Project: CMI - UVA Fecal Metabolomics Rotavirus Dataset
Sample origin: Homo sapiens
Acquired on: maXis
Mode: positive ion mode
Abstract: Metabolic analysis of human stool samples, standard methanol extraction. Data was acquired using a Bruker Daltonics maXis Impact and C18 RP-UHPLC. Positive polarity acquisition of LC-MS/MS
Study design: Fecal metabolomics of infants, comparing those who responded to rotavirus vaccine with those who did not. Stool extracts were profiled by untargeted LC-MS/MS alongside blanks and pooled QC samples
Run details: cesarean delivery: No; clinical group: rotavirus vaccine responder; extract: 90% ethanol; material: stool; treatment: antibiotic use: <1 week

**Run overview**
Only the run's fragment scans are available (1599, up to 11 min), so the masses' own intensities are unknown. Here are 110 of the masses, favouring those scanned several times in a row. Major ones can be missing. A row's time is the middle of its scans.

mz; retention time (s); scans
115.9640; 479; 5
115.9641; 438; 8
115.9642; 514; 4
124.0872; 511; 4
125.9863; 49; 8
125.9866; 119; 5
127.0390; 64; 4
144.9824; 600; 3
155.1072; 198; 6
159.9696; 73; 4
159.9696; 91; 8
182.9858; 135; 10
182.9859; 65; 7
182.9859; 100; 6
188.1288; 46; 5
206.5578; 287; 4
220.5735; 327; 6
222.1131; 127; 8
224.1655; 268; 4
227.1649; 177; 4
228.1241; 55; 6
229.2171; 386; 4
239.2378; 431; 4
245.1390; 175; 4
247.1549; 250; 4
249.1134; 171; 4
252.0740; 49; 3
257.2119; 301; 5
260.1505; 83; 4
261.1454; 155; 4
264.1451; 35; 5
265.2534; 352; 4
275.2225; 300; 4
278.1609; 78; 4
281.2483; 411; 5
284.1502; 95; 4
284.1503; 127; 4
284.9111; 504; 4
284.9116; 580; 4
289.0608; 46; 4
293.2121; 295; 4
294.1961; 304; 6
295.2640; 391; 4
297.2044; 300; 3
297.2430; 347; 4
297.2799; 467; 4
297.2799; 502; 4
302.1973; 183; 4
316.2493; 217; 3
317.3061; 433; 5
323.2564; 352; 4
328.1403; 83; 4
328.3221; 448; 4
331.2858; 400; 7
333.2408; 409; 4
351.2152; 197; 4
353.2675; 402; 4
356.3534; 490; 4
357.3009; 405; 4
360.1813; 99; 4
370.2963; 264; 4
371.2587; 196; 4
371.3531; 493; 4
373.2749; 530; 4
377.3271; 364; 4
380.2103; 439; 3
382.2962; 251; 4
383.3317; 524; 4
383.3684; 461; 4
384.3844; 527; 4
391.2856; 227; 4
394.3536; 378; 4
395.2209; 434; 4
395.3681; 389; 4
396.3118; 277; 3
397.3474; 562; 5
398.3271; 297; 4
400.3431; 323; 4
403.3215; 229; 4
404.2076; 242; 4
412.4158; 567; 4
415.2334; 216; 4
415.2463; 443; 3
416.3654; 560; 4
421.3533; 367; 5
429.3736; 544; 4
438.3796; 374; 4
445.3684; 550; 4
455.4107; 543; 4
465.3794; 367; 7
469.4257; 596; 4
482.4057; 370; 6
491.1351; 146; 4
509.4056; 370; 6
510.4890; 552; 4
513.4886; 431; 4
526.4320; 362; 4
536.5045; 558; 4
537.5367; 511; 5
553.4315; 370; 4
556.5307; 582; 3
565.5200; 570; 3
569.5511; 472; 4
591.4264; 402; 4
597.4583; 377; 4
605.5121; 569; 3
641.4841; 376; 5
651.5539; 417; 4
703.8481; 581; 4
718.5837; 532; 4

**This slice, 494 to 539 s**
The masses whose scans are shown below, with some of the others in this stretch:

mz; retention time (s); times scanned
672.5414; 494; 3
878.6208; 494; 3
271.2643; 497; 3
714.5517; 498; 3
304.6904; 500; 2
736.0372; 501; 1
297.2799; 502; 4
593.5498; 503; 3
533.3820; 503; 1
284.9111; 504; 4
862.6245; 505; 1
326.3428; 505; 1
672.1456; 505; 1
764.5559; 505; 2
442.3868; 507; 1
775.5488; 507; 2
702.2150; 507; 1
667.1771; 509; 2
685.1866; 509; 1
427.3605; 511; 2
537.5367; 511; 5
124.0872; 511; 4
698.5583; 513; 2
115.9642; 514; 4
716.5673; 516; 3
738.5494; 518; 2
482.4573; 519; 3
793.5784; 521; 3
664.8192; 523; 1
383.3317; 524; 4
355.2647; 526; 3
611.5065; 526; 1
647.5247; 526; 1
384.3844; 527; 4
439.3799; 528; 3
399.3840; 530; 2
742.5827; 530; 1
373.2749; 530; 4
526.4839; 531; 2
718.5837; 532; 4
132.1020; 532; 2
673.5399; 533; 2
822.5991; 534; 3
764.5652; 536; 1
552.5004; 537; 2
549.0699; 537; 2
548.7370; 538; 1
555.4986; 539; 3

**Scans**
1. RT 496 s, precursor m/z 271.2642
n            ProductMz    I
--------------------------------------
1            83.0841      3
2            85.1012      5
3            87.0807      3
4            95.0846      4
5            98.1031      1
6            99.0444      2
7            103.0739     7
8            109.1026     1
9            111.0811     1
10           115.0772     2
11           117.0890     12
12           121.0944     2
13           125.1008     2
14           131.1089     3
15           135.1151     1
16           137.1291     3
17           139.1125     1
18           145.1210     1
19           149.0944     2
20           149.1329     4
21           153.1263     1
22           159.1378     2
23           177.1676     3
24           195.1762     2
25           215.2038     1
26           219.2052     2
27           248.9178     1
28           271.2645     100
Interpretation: Ion formula C17H35O2+; adduct and structure open.

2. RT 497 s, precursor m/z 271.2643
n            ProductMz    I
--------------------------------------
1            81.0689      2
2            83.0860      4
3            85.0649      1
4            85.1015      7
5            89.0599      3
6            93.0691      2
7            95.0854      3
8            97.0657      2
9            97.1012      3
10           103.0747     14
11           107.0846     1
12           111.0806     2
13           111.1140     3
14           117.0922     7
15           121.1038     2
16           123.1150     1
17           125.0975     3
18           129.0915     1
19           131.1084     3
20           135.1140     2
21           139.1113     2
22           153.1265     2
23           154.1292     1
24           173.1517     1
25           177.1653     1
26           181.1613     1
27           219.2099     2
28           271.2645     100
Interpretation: Likely formula C17H34O2 ([M+H]+, ion C17H35O2+). Estimated probability 0.95. Class: Fatty Acyls.
Fragment ions:
- 83.0860 C6H11+
- 85.0649 C5H9O+
- 85.1015 C6H13+
- 93.0691 C7H9+
- 95.0854 C7H11+
- 97.0657 C6H9O+
- 97.1012 C7H13+
- 103.0747 C5H11O2+
- 111.0806 C7H11O+
- 129.0915 C7H13O2+
- 139.1113 C9H15O+
- 219.2099 C16H27+
- 271.2645 C17H35O2+ precursor
Possible structures for C17H34O2 [M+H]+ (probability):
- Methyl hexadecanoate, CCCCCCCCCCCCCCCC(=O)OC (0.18)
- none of these (0.82)

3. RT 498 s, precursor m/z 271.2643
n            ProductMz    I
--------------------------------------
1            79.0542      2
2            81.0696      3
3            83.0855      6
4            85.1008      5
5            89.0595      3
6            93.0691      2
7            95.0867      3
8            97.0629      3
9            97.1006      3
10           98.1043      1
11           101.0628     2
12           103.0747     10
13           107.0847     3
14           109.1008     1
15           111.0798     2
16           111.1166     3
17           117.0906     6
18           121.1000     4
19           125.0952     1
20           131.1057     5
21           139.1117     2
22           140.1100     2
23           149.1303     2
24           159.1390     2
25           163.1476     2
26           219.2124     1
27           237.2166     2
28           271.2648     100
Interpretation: Likely formula C17H34O2 ([M+H]+, ion C17H35O2+). Estimated probability 0.95. Class: Fatty Acyls.
Fragment ions:
- 79.0542 C6H7+
- 81.0696 C6H9+
- 83.0855 C6H11+
- 85.1008 C6H13+
- 93.0691 C7H9+
- 97.1006 C7H13+
- 103.0747 C5H11O2+
- 107.0847 C8H11+
- 109.1008 C8H13+
- 111.0798 C7H11O+
- 111.1166 C8H15+
- 117.0906 C6H13O2+
- 125.0952 C8H13O+
- 139.1117 C9H15O+
- 159.1390 C9H19O2+
- 271.2648 C17H35O2+ precursor
Possible structures for C17H34O2 [M+H]+ (probability):
- Methyl hexadecanoate, CCCCCCCCCCCCCCCC(=O)OC (0.18)
- none of these (0.82)

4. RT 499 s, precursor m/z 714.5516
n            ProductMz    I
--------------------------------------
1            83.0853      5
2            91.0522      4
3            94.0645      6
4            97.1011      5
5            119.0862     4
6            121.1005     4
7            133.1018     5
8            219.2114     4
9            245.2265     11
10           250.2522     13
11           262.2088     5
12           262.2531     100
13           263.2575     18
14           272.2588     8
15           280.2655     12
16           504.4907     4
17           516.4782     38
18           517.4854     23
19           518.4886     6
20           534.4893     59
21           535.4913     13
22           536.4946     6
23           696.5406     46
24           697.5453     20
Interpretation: Tentatively the lipid HexCer 34:2;O3 (C40H75NO9, [M+H]+). Estimated probability 0.59.
Fragment ions:
- 83.0853 C6H11+
- 94.0645 C6H8N+
- 97.1011 C7H13+
- 119.0862 C9H11+
- 121.1005 C9H13+
- 133.1018 C10H13+
- 219.2114 C16H27+
- 245.2265 C18H29+
- 250.2522 C17H32N+
- 262.2531 C18H32N+
- 272.2588 C16H34NO2+
- 516.4782 C34H62NO2+
- 534.4893 C34H64NO3+
- 696.5406 C40H74NO8+ (H2O lost)

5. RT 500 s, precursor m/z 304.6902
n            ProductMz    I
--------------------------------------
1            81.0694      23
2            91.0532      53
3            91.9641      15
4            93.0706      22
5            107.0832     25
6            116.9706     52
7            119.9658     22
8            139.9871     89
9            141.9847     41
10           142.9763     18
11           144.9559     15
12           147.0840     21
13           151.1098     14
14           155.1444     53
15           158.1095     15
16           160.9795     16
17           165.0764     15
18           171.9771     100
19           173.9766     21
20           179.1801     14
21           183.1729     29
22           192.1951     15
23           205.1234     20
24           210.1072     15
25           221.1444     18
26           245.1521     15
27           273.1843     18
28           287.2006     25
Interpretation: Fragments with one fitting formula: 93.0706 C7H9+, 81.0694 C6H9+. Formula: undetermined. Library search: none.

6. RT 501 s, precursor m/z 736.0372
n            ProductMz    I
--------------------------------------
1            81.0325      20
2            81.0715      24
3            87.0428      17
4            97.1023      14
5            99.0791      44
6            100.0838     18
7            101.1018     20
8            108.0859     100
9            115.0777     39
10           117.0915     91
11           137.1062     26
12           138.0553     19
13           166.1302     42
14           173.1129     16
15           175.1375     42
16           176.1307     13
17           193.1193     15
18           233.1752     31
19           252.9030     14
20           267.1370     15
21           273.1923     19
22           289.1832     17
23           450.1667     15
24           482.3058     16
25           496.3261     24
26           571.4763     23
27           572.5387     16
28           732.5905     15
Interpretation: Best ion formula, uncertain: C27H23ClN7O10S3+.

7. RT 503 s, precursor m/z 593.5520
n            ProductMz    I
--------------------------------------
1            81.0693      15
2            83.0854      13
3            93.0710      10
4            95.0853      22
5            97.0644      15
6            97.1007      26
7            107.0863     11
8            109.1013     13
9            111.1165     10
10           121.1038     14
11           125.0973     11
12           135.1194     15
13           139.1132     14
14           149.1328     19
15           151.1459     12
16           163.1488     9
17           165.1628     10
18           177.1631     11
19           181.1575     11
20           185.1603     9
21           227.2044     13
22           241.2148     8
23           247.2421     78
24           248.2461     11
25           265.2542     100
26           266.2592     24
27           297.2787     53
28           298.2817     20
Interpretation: Ion formula C38H73O4+; adduct and structure open. Estimated probability 0.98. Class: Fatty Acyls.
Fragment ions:
- 81.0693 C6H9+
- 83.0854 C6H11+
- 95.0853 C7H11+
- 97.0644 C6H9O+
- 97.1007 C7H13+
- 107.0863 C8H11+
- 109.1013 C8H13+
- 111.1165 C8H15+
- 149.1328 C11H17+
- 163.1488 C12H19+
- 177.1631 C13H21+
- 247.2421 C18H31+
- 265.2542 C18H33O+
- 297.2787 C19H37O2+

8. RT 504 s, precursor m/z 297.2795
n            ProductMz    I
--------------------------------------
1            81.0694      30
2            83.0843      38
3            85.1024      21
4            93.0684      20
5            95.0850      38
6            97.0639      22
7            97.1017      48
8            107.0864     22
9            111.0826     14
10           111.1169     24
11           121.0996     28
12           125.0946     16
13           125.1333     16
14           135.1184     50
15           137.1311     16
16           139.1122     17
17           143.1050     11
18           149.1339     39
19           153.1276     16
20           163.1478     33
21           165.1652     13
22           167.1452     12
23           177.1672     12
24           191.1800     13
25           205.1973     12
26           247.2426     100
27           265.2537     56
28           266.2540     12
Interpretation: Ion formula C19H37O2+; adduct and structure open. Estimated probability 1.00. Class: Fatty Acyls.
Fragment ions:
- 81.0694 C6H9+
- 95.0850 C7H11+
- 97.0639 C6H9O+
- 97.1017 C7H13+
- 107.0864 C8H11+
- 111.1169 C8H15+
- 125.1333 C9H17+
- 139.1122 C9H15O+
- 153.1276 C10H17O+
- 163.1478 C12H19+
- 247.2426 C18H31+
- 265.2537 C18H33O+ (CH4O lost)

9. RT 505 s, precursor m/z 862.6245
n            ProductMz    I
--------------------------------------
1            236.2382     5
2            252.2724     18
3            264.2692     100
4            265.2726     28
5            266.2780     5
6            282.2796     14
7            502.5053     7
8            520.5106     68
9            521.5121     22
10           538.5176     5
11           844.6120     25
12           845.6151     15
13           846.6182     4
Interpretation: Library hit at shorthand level: Hex2Cer 18:1;O2/16:0 | C46H87NO13 | [M+H]+. Double-bond positions are not determined. Class: dihexosylceramide.
Fragment ions:
- 264.2692 C18H34N+
- 282.2796 C18H36NO+
- 520.5106 C34H66NO2+
- 538.5176 C34H68NO3+
- 844.6120 C46H86NO12+ (H2O lost)

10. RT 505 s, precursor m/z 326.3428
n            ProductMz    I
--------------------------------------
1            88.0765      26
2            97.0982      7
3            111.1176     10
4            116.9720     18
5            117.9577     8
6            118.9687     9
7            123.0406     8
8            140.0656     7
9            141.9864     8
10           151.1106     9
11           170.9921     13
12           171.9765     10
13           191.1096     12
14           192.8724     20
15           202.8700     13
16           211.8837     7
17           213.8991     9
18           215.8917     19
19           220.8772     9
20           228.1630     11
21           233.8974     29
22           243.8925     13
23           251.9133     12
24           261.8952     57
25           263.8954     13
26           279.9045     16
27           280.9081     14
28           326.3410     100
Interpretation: Fragments with one fitting formula: 111.1176 C8H15+, 88.0765 C4H10NO+. Formula: undetermined. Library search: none.

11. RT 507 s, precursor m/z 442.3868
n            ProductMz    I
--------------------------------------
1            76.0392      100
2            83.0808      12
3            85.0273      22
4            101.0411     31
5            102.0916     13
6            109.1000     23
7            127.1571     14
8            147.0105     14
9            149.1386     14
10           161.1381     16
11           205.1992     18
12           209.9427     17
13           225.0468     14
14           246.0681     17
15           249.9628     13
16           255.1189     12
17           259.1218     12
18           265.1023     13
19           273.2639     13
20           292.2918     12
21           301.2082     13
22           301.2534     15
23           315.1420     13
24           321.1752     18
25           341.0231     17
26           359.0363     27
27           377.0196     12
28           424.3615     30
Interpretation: Fragments with one fitting formula: 102.0916 C5H12NO+, 76.0392 C2H6NO2+. Formula: undetermined. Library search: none.

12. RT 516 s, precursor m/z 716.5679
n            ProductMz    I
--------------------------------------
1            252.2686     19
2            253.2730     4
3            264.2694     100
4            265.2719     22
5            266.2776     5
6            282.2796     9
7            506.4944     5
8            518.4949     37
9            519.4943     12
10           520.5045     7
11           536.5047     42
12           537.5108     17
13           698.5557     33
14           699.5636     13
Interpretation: Likely formula C40H77NO9 ([M+H]+, ion C40H78NO9+). Estimated probability 1.00. Class: Sphingolipids.
Fragment ions:
- 252.2686 C17H34N+
- 264.2694 C18H34N+
- 282.2796 C18H36NO+
- 506.4944 C33H64NO2+
- 518.4949 C34H64NO2+
- 519.4943 C38H63+
- 536.5047 C34H66NO3+
- 698.5557 C40H76NO8+ (H2O lost)

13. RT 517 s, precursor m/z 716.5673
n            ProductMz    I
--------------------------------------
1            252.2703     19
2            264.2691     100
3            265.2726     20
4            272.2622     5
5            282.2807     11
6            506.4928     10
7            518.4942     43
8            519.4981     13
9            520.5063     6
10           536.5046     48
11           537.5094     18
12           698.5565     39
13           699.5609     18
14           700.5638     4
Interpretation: Likely formula C40H77NO9 ([M+H]+, ion C40H78NO9+). Estimated probability 1.00. Class: Sphingolipids.
Fragment ions:
- 264.2691 C18H34N+
- 282.2807 C18H36NO+
- 506.4928 C33H64NO2+
- 518.4942 C34H64NO2+
- 536.5046 C34H66NO3+
- 698.5565 C40H76NO8+ (H2O lost)

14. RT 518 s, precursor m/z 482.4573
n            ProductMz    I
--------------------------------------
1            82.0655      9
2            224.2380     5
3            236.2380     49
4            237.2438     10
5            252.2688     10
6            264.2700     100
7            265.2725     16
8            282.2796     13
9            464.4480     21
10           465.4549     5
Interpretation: Fragments are those of a ceramide. Mass fits Cer 30:1;O2, C30H59NO3, as [M+H]+.
Fragment ions:
- 82.0655 C5H8N+
- 224.2380 C15H30N+
- 236.2380 C16H30N+
- 252.2688 C17H34N+
- 264.2700 C18H34N+
- 282.2796 C18H36NO+
- 464.4480 C30H58NO2+ (H2O lost)

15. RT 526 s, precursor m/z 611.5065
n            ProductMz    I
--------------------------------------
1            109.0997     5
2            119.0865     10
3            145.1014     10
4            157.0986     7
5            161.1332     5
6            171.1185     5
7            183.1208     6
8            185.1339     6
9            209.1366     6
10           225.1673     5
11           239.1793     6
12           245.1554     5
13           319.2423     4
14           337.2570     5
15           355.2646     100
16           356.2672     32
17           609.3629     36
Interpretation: Best ion formula, uncertain: C40H67O4+. Estimated probability 0.80.
Fragment ions:
- 119.0865 C9H11+
- 145.1014 C11H13+
- 161.1332 C12H17+
- 239.1793 C18H23+
- 319.2423 C24H31+
- 355.2646 C24H35O2+

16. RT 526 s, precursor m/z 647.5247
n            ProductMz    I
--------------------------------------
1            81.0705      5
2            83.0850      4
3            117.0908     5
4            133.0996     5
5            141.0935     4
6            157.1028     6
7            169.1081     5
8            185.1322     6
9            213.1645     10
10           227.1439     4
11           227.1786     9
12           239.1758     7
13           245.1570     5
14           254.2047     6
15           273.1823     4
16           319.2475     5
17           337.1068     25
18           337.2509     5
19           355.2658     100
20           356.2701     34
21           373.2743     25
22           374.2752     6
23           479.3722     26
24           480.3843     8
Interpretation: Likely formula C40H70O6 ([M+H]+, ion C40H71O6+).

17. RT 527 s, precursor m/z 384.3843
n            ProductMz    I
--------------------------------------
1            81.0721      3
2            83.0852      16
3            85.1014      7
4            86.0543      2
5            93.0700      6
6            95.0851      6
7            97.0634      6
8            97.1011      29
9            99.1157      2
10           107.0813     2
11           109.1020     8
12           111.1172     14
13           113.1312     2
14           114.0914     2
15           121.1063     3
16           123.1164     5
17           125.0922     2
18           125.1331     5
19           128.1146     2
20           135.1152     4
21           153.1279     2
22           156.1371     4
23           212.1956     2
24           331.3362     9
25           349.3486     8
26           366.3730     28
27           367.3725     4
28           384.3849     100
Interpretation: Ion formula C24H50NO2+; adduct and structure open. Estimated probability 1.00. Class: Fatty Acyls.
Fragment ions:
- 83.0852 C6H11+
- 85.1014 C6H13+
- 93.0700 C7H9+
- 95.0851 C7H11+
- 97.1011 C7H13+
- 109.1020 C8H13+
- 111.1172 C8H15+
- 114.0914 C6H12NO+
- 123.1164 C9H15+
- 125.1331 C9H17+
- 153.1279 C10H17O+
- 331.3362 C24H43+ (2 H2O + NH3 lost)
- 349.3486 C24H45O+ (H2O + NH3 lost)
- 366.3730 C24H48NO+ (H2O lost)
- 384.3849 C24H50NO2+ precursor

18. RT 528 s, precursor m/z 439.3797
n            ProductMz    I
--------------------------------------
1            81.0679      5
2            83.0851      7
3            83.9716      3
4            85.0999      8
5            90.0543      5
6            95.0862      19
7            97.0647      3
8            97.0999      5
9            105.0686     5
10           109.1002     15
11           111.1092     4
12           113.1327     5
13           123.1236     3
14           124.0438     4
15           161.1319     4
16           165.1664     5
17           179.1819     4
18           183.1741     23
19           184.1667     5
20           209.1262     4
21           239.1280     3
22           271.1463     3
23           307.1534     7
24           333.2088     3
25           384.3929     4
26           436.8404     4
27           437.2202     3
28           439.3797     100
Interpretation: Best ion formula, uncertain: C27H51O4+.

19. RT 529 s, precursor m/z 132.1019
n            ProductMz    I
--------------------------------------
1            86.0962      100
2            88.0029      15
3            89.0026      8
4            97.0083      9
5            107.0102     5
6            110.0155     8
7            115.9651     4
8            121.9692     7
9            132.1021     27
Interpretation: Likely formula C6H13NO2 ([M+H]+, ion C6H14NO2+). Estimated probability 0.97. Class: Carboxylic acids and derivatives.
Fragment ions:
- 86.0962 C5H12N+ (CH2O2 lost)
- 132.1021 C6H14NO2+ precursor
Possible structures for C6H13NO2 [M+H]+ (probability):
- Leucine, CC(C)CC(N)C(=O)O (0.13)
- Isoleucine, CCC(C)C(N)C(=O)O (0.06)
- Norleucine, CCCCC(N)C(=O)O (0.04)
- none of these (0.77)

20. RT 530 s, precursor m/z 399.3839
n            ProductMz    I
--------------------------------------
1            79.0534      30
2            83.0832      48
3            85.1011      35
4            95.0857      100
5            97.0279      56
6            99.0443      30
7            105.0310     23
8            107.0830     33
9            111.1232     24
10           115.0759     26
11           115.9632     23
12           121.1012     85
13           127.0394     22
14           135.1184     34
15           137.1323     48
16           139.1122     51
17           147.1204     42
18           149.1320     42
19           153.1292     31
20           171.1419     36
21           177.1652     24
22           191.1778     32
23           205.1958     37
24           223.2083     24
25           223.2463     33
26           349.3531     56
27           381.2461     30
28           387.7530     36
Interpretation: Best ion formula, uncertain: C25H51O3+.

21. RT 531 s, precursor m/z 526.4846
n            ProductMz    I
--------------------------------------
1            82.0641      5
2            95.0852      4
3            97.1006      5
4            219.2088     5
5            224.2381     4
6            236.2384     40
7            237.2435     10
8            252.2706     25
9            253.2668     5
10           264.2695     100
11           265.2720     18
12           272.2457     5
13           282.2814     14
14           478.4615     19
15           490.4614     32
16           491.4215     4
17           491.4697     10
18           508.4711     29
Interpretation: Ion formula C32H64NO4+; adduct and structure open. Estimated probability 1.00.
Fragment ions:
- 95.0852 C7H11+
- 97.1006 C7H13+
- 224.2381 C15H30N+
- 236.2384 C16H30N+
- 264.2695 C18H34N+
- 478.4615 C31H60NO2+ (CH4O2 lost)
- 490.4614 C32H60NO2+ (2 H2O lost)
- 508.4711 C32H62NO3+ (H2O lost)

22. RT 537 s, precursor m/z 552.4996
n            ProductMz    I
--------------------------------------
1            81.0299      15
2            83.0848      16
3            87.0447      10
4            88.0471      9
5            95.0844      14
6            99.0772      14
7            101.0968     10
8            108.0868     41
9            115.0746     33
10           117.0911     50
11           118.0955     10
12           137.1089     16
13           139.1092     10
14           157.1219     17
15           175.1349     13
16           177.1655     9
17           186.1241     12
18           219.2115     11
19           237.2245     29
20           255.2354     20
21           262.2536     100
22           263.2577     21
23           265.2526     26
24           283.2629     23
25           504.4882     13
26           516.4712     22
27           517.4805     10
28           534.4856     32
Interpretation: Best ion formula, uncertain: C34H66NO4+. Estimated probability 0.86.
Fragment ions:
- 83.0848 C6H11+
- 87.0447 C4H7O2+
- 101.0968 C6H13O+
- 115.0746 C6H11O2+
- 117.0911 C6H13O2+
- 157.1219 C9H17O2+
- 175.1349 C12H17N+•
- 219.2115 C16H27+
- 262.2536 C18H32N+
- 265.2526 C18H33O+
- 283.2629 C18H35O2+

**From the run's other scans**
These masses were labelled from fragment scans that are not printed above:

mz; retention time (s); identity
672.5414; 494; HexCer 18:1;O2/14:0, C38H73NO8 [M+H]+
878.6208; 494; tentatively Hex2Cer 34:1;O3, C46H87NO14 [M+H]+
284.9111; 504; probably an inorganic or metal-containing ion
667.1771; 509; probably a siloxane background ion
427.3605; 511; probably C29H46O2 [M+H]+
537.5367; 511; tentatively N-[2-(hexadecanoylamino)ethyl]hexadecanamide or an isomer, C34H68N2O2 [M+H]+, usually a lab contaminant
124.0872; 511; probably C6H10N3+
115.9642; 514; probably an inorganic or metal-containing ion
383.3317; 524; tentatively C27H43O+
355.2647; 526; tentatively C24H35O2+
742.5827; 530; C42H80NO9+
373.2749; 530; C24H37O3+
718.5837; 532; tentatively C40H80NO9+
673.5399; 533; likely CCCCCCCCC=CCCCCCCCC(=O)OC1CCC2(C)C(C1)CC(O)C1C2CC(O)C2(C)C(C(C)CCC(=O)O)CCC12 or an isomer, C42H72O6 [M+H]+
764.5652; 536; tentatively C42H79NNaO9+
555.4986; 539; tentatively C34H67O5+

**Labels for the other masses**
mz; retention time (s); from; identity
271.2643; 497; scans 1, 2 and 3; probably C17H34O2 [M+H]+
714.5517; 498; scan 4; tentatively HexCer 34:2;O3, C40H75NO9 [M+H]+
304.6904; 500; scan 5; unknown
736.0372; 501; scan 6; tentatively C27H23ClN7O10S3+
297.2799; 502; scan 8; C19H37O2+
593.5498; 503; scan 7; C38H73O4+
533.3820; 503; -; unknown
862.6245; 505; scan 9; putatively Hex2Cer 18:1;O2/16:0, C46H87NO13 [M+H]+
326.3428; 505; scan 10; unknown
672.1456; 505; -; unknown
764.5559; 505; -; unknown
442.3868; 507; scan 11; unknown
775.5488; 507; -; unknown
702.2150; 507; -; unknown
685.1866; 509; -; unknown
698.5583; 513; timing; probably [M+H-H2O]+ of the molecule that gives 716.5673 (C40H77NO9)
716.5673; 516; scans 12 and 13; probably C40H77NO9 [M+H]+
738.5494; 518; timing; probably [M+Na]+ of the molecule that gives 716.5673 (C40H77NO9)
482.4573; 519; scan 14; Cer 30:1;O2, C30H59NO3 [M+H]+
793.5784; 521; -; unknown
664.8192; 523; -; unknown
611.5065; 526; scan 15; tentatively C40H67O4+
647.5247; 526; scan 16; probably C40H70O6 [M+H]+
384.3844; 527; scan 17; C24H50NO2+
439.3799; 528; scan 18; tentatively C27H51O4+
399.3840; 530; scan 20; tentatively C25H51O3+
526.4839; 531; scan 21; C32H64NO4+
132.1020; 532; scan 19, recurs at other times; probably C6H13NO2 [M+H]+ (perhaps background, or a peak's tail)
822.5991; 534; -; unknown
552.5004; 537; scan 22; tentatively C34H66NO4+
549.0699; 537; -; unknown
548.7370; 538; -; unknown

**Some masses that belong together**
- At 516 s, 3 masses probably come from one molecule, C40H77NO9: 716.5673 [M+H]+, 738.5494 [M+Na]+ and 698.5583 [M+H-H2O]+.